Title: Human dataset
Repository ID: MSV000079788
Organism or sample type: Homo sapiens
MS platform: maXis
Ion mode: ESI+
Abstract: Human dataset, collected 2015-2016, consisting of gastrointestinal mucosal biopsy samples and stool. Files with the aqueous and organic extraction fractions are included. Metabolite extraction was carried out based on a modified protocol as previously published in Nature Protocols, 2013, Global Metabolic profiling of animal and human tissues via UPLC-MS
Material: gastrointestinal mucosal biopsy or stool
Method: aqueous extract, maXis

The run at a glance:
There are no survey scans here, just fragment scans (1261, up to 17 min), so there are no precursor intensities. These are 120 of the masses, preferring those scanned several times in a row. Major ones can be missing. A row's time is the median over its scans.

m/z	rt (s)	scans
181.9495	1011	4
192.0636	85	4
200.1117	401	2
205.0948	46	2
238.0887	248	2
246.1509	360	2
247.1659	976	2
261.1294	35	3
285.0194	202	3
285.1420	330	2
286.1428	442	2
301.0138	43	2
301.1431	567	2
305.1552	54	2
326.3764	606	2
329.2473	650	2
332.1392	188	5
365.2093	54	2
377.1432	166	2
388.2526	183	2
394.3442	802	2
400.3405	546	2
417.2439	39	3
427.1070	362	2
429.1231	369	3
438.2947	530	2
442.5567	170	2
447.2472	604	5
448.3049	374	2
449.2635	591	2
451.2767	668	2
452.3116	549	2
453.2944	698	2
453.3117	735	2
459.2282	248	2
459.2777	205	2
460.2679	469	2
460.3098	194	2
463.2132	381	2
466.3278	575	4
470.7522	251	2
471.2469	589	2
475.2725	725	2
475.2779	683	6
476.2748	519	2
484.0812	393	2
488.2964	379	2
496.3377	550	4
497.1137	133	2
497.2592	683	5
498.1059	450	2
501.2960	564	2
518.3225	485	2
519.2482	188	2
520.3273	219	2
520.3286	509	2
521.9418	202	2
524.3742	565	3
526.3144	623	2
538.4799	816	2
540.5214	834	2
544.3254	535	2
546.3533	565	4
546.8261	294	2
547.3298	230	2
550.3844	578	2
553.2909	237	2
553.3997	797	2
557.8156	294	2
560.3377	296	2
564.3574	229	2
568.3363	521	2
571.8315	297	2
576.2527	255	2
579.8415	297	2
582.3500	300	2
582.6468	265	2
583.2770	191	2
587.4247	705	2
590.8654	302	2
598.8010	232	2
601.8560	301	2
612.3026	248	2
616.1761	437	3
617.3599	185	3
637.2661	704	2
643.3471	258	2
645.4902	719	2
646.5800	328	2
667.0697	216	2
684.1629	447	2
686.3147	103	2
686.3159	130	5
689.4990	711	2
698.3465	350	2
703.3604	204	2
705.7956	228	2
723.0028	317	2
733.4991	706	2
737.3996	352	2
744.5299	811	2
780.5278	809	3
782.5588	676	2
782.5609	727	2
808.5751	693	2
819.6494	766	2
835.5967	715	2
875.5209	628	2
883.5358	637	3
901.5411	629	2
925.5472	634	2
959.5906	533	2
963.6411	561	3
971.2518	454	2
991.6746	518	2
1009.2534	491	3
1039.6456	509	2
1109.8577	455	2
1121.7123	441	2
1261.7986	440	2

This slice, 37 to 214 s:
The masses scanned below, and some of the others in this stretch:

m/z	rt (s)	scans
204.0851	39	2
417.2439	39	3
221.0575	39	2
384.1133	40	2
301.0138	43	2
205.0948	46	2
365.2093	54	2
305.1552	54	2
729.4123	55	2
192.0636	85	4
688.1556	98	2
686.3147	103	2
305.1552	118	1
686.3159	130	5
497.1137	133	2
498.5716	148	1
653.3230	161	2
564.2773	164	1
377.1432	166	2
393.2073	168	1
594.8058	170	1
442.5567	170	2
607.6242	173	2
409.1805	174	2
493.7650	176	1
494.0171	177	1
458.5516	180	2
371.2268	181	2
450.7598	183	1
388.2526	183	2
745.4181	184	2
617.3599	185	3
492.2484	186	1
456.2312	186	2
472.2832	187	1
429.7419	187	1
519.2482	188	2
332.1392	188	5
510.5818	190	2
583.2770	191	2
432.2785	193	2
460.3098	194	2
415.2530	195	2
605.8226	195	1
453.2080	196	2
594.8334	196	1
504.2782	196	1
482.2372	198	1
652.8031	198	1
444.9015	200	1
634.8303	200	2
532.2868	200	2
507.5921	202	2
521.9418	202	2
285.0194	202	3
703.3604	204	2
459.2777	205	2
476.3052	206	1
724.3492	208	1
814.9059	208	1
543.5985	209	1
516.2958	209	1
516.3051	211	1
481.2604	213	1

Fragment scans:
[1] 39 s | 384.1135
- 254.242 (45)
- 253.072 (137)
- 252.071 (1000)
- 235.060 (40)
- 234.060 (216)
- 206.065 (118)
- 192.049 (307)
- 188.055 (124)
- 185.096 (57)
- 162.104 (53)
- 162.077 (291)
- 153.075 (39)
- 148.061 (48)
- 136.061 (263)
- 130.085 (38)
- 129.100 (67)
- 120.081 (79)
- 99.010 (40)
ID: Level 3: C14H17N5O8 | [M+H]+ | S-N6-succinyladenosine or isomer | O=C(O)CC(Nc1ncnc2c1ncn2C1OC(CO)C(O)C1O)C(=O)O. (Purine nucleosides).
Peaks: 148.061 = C6H6N5+; 252.071 = C9H10N5O4+

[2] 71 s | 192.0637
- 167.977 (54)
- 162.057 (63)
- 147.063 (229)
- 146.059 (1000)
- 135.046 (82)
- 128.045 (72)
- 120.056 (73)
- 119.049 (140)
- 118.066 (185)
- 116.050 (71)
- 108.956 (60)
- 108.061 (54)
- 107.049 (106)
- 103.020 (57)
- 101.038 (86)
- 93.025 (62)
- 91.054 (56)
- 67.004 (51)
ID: Composition C10H10NO3+; not identified further.
Peaks: 91.054 = C7H7+; 101.038 = C8H5+ (C2H5NO3 lost); 107.049 = C7H7O+ (C3H3NO2 lost); 116.050 = C8H6N+ (C2H4O3 lost); 118.066 = C8H8N+ (C2H2O3 lost); 119.049 = C8H7O+ (C2H3NO2 lost); 146.059 = C9H8NO+ (CH2O2 lost)

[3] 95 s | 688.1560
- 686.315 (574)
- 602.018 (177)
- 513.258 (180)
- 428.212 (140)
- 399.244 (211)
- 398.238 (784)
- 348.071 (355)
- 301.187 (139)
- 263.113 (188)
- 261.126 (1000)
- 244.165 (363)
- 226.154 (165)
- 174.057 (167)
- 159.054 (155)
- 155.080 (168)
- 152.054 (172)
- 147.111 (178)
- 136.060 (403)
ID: 3'-Dephosphocoenzyme A, CC(C)(COP(=O)(O)OP(=O)(O)OCC1OC(n2cnc3c(N)ncnc32)C(O)C1O)C(O)C(=O)NCCC(=O)NCCS; C21H35N7O13P2S, [M+H]+. No standard was run.
Ranked candidates for C21H35N7O13P2S [M+H]+: 1.00 3'-Dephosphocoenzyme A, CC(C)(COP(=O)(O)OP(=O)(O)OCC1OC(n2cnc3c(N)ncnc32)C(O)C1O)C(O)C(=O)NCCC(=O)NCCS; 0.00 other

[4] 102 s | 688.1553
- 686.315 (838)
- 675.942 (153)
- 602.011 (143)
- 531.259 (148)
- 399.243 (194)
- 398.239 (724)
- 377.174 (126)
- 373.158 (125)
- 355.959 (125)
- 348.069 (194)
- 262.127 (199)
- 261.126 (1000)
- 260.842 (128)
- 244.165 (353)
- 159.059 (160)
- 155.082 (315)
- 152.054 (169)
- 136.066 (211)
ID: Tentatively 3'-Dephosphocoenzyme A, CC(C)(COP(=O)(O)OP(=O)(O)OCC1OC(n2cnc3c(N)ncnc32)C(O)C1O)C(O)C(=O)NCCC(=O)NCCS (C21H35N7O13P2S, [M+H]+).
Ranked candidates for C21H35N7O13P2S [M+H]+: 0.58 3'-Dephosphocoenzyme A, CC(C)(COP(=O)(O)OP(=O)(O)OCC1OC(n2cnc3c(N)ncnc32)C(O)C1O)C(O)C(=O)NCCC(=O)NCCS; 0.42 other
Peaks: 152.054 = C4H10NO5+; 159.059 = C6H11N2OS+

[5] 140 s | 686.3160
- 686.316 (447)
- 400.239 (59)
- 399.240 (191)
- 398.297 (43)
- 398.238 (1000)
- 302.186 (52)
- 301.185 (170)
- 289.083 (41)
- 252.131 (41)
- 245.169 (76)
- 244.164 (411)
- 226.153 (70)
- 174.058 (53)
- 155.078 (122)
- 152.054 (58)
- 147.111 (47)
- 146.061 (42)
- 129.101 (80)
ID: Ion C29H48N7O10S+, likely [M+H]+ of C29H47N7O10S; structure open. Class: Polypeptides.
Ranked candidates for C29H47N7O10S [M+H]+: 0.21 CSCCC(NC(C)=O)C(=O)NC(CC(=O)O)C(=O)N1CCCC1C(=O)NCC(=O)N1CCCC1C(=O)NC(CCCCN)C(=O)O (in silico); 0.79 other
Peaks: 174.058 = C7H12NO2S+; 226.153 = C11H20N3O2+; 244.164 = C11H22N3O3+; 301.185 = C13H25N4O4+; 686.316 = C29H48N7O10S+ precursor

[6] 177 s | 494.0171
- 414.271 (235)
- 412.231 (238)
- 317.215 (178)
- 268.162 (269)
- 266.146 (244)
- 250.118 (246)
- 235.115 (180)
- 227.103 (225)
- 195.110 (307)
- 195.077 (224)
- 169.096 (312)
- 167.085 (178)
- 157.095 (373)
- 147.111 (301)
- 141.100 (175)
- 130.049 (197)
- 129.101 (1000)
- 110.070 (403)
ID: No annotation.

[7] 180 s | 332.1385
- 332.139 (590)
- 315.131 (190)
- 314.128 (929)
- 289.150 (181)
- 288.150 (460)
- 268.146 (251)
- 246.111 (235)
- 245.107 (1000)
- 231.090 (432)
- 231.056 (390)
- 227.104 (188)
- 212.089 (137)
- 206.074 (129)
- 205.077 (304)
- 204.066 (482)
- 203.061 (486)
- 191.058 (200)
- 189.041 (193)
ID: Ion C17H19FN3O3+, likely [M+H]+ of C17H18FN3O3; structure open. Class: Quinolines and derivatives.
Peaks: 204.066 = C11H10NO3+; 231.056 = C12H8FN2O2+; 288.150 = C16H19FN3O+ (CO2 lost); 314.128 = C17H17FN3O2+ (H2O lost); 332.139 = C17H19FN3O3+ precursor

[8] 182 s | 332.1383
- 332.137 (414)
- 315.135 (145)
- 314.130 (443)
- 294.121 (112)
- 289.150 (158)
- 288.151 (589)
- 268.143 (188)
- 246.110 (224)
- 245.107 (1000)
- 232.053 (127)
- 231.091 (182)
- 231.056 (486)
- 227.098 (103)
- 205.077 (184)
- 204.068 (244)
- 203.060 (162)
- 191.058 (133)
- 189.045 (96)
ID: Composition C17H19FN3O3+; not identified further. Class: Quinolines and derivatives.
Peaks: 189.045 = C10H6FN2O+; 205.077 = C11H10FN2O+; 227.098 = C14H12FN2+; 231.056 = C12H8FN2O2+; 288.151 = C16H19FN3O+ (CO2 lost); 314.130 = C17H17FN3O2+ (H2O lost); 332.137 = C17H19FN3O3+ precursor

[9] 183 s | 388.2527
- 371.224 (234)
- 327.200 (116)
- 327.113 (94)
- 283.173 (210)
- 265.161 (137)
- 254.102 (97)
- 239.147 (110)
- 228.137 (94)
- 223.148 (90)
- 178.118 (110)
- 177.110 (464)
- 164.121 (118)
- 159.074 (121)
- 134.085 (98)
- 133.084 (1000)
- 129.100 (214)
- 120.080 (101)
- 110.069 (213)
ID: [M+NH4]+ of C16H34O9, probably Octaethylene glycol, OCCOCCOCCOCCOCCOCCOCCOCCO.
Ranked candidates for C16H34O9 [M+NH4]+: 0.85 Octaethylene glycol, OCCOCCOCCOCCOCCOCCOCCOCCO; 0.15 other
Peaks: 133.084 = C6H13O3+; 177.110 = C8H17O4+; 239.147 = C10H23O6+; 283.173 = C12H27O7+; 327.200 = C14H31O8+ (C2H7NO lost); 371.224 = C16H35O9+ (NH3 lost)

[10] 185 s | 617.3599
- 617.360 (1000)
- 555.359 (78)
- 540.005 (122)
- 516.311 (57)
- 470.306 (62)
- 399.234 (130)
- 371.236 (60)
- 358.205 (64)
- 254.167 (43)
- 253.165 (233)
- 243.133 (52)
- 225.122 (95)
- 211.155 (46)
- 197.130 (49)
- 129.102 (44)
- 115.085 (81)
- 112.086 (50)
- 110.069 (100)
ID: Best ion formula, uncertain: C26H49N8O9+.
Peaks: 110.069 = C5H8N3+; 112.086 = C5H10N3+; 115.085 = C5H11N2O+; 197.130 = C15H17+; 211.155 = C10H19N4O+; 516.311 = C22H42N7O7+; 555.359 = C25H47N8O6+ (CH2O3 lost); 617.360 = C26H49N8O9+ precursor

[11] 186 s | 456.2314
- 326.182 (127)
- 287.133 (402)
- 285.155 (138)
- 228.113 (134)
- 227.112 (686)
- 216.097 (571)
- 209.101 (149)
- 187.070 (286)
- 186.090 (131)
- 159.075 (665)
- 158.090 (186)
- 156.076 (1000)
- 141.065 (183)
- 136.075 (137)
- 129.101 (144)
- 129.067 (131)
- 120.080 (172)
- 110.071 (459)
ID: No annotation.

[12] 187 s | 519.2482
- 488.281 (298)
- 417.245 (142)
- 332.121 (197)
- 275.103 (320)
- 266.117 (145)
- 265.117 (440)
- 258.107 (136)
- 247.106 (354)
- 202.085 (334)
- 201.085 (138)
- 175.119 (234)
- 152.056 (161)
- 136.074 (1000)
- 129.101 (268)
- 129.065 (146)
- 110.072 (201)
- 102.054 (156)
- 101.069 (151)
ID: Low-mass fragments fit 102.054 C4H8NO2+, 101.069 C4H9N2O+.

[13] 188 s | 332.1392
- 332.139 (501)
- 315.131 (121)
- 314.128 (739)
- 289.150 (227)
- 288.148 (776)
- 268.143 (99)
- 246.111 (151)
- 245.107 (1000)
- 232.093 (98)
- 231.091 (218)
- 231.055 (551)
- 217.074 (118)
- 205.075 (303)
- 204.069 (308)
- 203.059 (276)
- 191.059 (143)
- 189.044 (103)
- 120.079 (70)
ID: Ion C17H19FN3O3+, likely [M+H]+ of C17H18FN3O3; structure open. Class: Quinolines and derivatives.
Peaks: 189.044 = C10H6FN2O+; 191.059 = C10H8FN2O+; 231.055 = C12H8FN2O2+; 288.148 = C16H19FN3O+ (CO2 lost); 314.128 = C17H17FN3O2+ (H2O lost); 332.139 = C17H19FN3O3+ precursor

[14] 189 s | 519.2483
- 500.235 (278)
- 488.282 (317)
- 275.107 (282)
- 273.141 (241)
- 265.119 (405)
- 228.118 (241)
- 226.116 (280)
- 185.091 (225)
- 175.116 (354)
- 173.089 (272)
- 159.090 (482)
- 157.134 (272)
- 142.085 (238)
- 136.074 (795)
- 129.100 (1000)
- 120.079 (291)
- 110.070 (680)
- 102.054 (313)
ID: Low-mass fragments fit 157.134 C8H17N2O+, 102.054 C4H8NO2+.

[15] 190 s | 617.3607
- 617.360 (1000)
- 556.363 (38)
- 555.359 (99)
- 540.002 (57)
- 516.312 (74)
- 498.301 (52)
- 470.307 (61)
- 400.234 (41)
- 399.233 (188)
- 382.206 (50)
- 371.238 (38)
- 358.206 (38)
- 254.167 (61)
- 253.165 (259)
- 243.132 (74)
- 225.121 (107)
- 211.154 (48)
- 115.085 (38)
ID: Best ion formula, uncertain: C26H49N8O9+.
Peaks: 115.085 = C5H11N2O+; 211.154 = C10H19N4O+; 498.301 = C22H40N7O6+; 516.312 = C22H42N7O7+; 555.359 = C25H47N8O6+ (CH2O3 lost); 617.360 = C26H49N8O9+ precursor

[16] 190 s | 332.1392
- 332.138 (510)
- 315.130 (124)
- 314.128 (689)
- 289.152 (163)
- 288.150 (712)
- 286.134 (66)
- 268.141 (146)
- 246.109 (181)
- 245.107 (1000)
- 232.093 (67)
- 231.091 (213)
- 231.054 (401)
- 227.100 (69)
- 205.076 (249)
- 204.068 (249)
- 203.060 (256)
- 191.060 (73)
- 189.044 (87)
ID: Ion C17H19FN3O3+, likely [M+H]+ of C17H18FN3O3; structure open. Class: Quinolines and derivatives.
Peaks: 189.044 = C10H6FN2O+; 191.060 = C10H8FN2O+; 231.054 = C12H8FN2O2+; 286.134 = C16H17FN3O+ (CH2O2 lost); 288.150 = C16H19FN3O+ (CO2 lost); 314.128 = C17H17FN3O2+ (H2O lost); 332.138 = C17H19FN3O3+ precursor

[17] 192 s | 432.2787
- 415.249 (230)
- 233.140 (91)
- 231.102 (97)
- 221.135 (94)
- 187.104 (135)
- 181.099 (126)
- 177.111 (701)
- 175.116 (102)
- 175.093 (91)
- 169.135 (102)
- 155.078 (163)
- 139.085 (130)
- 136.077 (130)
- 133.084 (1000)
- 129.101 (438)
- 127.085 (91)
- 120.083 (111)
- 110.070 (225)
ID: Composition C18H42NO10+; not identified further. This scan alone may not settle the call.
Peaks: 133.084 = C6H13O3+; 177.111 = C8H17O4+; 181.099 = C14H13+; 231.102 = C14H15O3+; 415.249 = C18H39O10+ (NH3 lost)

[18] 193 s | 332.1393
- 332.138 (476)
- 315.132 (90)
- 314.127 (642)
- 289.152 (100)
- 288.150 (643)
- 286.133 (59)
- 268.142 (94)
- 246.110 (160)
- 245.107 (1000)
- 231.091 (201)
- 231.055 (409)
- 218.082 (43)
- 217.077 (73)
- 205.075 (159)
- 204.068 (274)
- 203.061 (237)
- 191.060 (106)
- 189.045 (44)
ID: Ion C17H19FN3O3+, likely [M+H]+ of C17H18FN3O3; structure open. Class: Quinolines and derivatives.
Peaks: 189.045 = C10H6FN2O+; 191.060 = C10H8FN2O+; 231.055 = C12H8FN2O2+; 286.133 = C16H17FN3O+ (CH2O2 lost); 288.150 = C16H19FN3O+ (CO2 lost); 314.127 = C17H17FN3O2+ (H2O lost); 332.138 = C17H19FN3O3+ precursor

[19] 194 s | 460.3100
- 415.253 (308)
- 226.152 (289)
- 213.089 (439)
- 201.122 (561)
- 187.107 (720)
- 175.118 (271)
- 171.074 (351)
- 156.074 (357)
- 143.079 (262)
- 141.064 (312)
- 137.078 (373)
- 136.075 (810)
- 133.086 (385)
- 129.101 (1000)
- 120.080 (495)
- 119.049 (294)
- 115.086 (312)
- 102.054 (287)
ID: Losses from the precursor: C2H7N to 415.253. Low-mass fragments fit 115.086 C5H11N2O+, 102.054 C4H8NO2+.

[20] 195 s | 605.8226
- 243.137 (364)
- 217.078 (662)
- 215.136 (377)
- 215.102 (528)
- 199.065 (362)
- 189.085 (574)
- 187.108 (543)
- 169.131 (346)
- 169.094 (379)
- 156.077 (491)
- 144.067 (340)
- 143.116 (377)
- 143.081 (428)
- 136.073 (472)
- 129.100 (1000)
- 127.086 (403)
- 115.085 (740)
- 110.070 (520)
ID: Low-mass fragments fit 115.085 C5H11N2O+.

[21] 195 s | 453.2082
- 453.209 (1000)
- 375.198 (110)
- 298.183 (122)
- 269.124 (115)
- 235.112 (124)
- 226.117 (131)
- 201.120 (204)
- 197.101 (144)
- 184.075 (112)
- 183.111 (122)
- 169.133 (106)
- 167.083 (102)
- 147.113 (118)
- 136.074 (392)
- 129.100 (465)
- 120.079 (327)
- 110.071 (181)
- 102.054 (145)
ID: Low-mass fragments fit 102.054 C4H8NO2+.

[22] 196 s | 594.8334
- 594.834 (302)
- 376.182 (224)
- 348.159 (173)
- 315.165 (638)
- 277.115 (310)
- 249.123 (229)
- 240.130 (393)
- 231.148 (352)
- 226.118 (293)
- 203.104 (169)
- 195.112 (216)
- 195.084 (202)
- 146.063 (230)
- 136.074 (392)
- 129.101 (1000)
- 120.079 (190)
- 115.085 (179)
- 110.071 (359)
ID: Low-mass fragments fit 115.085 C5H11N2O+.

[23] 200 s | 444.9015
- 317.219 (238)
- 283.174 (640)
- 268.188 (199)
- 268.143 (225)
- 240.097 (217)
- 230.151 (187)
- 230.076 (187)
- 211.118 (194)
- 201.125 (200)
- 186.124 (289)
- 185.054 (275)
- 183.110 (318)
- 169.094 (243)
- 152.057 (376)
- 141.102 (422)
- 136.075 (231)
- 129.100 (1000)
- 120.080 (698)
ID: No annotation.

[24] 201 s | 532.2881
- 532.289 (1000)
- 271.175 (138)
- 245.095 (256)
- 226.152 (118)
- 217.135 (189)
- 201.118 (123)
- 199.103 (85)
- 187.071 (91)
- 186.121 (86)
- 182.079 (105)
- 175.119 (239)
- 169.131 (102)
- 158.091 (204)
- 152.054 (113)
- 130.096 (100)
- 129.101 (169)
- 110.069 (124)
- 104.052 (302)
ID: No confident match or formula.

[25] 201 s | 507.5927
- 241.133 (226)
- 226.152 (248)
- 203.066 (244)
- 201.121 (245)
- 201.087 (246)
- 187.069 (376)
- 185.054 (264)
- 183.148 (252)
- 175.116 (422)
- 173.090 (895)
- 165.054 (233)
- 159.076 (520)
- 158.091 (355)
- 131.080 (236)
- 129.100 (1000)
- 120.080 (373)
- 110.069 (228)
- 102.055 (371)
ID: Low-mass fragments fit 102.055 C4H8NO2+.

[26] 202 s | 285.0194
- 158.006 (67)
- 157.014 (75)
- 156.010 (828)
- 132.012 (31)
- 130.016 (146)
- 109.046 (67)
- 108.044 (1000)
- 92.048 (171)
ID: [M+H]+ of C10H9ClN4O2S, probably Sulfachloropyridazine, Nc1ccc(S(=O)(=O)Nc2ccc(Cl)nn2)cc1. Class: Benzene and substituted derivatives.
Ranked candidates for C10H9ClN4O2S [M+H]+: 0.77 Sulfachloropyridazine, Nc1ccc(S(=O)(=O)Nc2ccc(Cl)nn2)cc1; 0.04 Sulfaclozine, Nc1ccc(S(=O)(=O)Nc2cncc(Cl)n2)cc1; 0.19 other
Peaks: 92.048 = C6H6N+; 108.044 = C6H6NO+; 130.016 = C4H5ClN3+; 156.010 = C6H6NO2S+

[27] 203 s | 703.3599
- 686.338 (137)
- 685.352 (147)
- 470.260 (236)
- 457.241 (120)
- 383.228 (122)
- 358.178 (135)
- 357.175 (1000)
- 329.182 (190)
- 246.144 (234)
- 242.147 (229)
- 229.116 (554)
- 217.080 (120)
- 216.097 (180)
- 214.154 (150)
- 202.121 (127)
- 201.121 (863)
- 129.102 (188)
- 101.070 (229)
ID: Ion C29H51N8O12+, likely [M+H]+ of C29H50N8O12; structure open. This scan alone may not settle the call.
Peaks: 101.070 = C4H9N2O+; 202.121 = C13H16NO+; 214.154 = C10H20N3O2+; 685.352 = C29H49N8O11+ (H2O lost); 686.338 = C29H48N7O12+ (NH3 lost)

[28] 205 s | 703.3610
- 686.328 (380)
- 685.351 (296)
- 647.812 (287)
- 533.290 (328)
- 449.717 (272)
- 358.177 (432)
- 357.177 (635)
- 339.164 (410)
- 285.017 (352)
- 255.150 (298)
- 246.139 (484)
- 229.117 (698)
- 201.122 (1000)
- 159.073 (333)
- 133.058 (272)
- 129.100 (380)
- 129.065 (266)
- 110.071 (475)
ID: Ion C29H51N8O12+, likely [M+H]+ of C29H50N8O12; structure open. This scan alone may not settle the call.
Peaks: 110.071 = C5H8N3+; 129.065 = C5H9N2O2+; 685.351 = C29H49N8O11+ (H2O lost); 686.328 = C29H48N7O12+ (NH3 lost)

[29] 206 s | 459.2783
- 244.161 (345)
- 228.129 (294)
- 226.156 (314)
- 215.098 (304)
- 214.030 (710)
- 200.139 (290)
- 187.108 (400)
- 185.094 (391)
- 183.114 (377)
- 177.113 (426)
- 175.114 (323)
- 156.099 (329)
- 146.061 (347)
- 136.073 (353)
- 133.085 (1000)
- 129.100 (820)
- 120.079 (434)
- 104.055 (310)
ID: Composition C20H43O11+; not identified further. This scan alone may not settle the call. Much of the strong signal is not assigned to this ion.

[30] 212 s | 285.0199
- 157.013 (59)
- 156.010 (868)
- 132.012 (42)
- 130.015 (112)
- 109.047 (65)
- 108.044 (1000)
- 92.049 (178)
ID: [M+H]+ of C10H9ClN4O2S, probably Sulfachloropyridazine, Nc1ccc(S(=O)(=O)Nc2ccc(Cl)nn2)cc1. Class: Benzene and substituted derivatives.
Ranked candidates for C10H9ClN4O2S [M+H]+: 0.78 Sulfachloropyridazine, Nc1ccc(S(=O)(=O)Nc2ccc(Cl)nn2)cc1; 0.04 Sulfaclozine, Nc1ccc(S(=O)(=O)Nc2cncc(Cl)n2)cc1; 0.18 other
Peaks: 92.049 = C6H6N+; 108.044 = C6H6NO+; 130.015 = C4H5ClN3+; 132.012 = C4H6NO2S+; 156.010 = C6H6NO2S+

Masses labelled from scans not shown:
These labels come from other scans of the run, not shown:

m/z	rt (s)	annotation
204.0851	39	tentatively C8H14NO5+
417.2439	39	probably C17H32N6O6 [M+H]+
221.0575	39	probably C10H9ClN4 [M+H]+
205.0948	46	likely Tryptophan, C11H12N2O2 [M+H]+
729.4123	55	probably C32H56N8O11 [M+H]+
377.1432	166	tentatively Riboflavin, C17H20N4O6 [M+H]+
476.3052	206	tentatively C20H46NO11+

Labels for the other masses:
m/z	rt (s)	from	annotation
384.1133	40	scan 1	tentatively S-N6-succinyladenosine or an isomer, C14H17N5O8 [M+H]+
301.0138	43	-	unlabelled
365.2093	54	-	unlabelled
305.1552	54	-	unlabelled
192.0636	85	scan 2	C10H10NO3+
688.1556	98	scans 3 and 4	3'-Dephosphocoenzyme A, C21H35N7O13P2S [M+H]+
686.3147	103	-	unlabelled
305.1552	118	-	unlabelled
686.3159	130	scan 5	probably C29H47N7O10S [M+H]+
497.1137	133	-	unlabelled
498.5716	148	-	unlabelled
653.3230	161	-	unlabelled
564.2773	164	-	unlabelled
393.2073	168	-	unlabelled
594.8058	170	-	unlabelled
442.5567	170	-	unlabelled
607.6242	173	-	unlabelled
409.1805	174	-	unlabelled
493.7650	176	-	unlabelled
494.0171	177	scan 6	unlabelled
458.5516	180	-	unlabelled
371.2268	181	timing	probably [M+H]+ of the molecule that gives 388.2526 (likely Octaethylene glycol), usually a lab contaminant
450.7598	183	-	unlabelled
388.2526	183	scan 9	likely Octaethylene glycol, C16H34O9 [M+NH4]+, usually a lab contaminant
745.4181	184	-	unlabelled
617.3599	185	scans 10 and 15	tentatively C26H49N8O9+
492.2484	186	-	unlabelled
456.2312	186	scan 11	unlabelled
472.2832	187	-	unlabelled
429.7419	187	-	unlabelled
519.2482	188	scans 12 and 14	unlabelled
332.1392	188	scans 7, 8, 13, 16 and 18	probably C17H18FN3O3 [M+H]+
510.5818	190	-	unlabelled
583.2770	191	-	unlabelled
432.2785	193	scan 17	probably C18H42NO10+
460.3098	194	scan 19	unlabelled
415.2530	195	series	probably a PEG-type polymer or detergent, one of a series 44.026 Da apart in neutral mass
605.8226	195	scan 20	unlabelled
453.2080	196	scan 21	unlabelled
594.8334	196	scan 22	unlabelled
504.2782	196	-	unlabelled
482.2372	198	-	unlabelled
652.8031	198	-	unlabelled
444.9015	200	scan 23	unlabelled
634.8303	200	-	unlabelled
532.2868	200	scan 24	unlabelled
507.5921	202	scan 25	unlabelled
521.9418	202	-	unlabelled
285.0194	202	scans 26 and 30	likely Sulfachloropyridazine, C10H9ClN4O2S [M+H]+, often an added standard
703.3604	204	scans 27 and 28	probably C29H50N8O12 [M+H]+
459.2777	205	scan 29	probably C20H43O11+ (the spectrum may be mixed), in a PEG-type series, so probably a contaminant
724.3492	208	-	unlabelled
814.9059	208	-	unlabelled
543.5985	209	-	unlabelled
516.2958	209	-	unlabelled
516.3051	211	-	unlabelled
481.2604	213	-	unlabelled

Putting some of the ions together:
- At 183 s, 2 masses probably come from one molecule, likely Octaethylene glycol (C16H34O9), usually a lab contaminant: 388.2526 [M+NH4]+ and 371.2268 [M+H]+.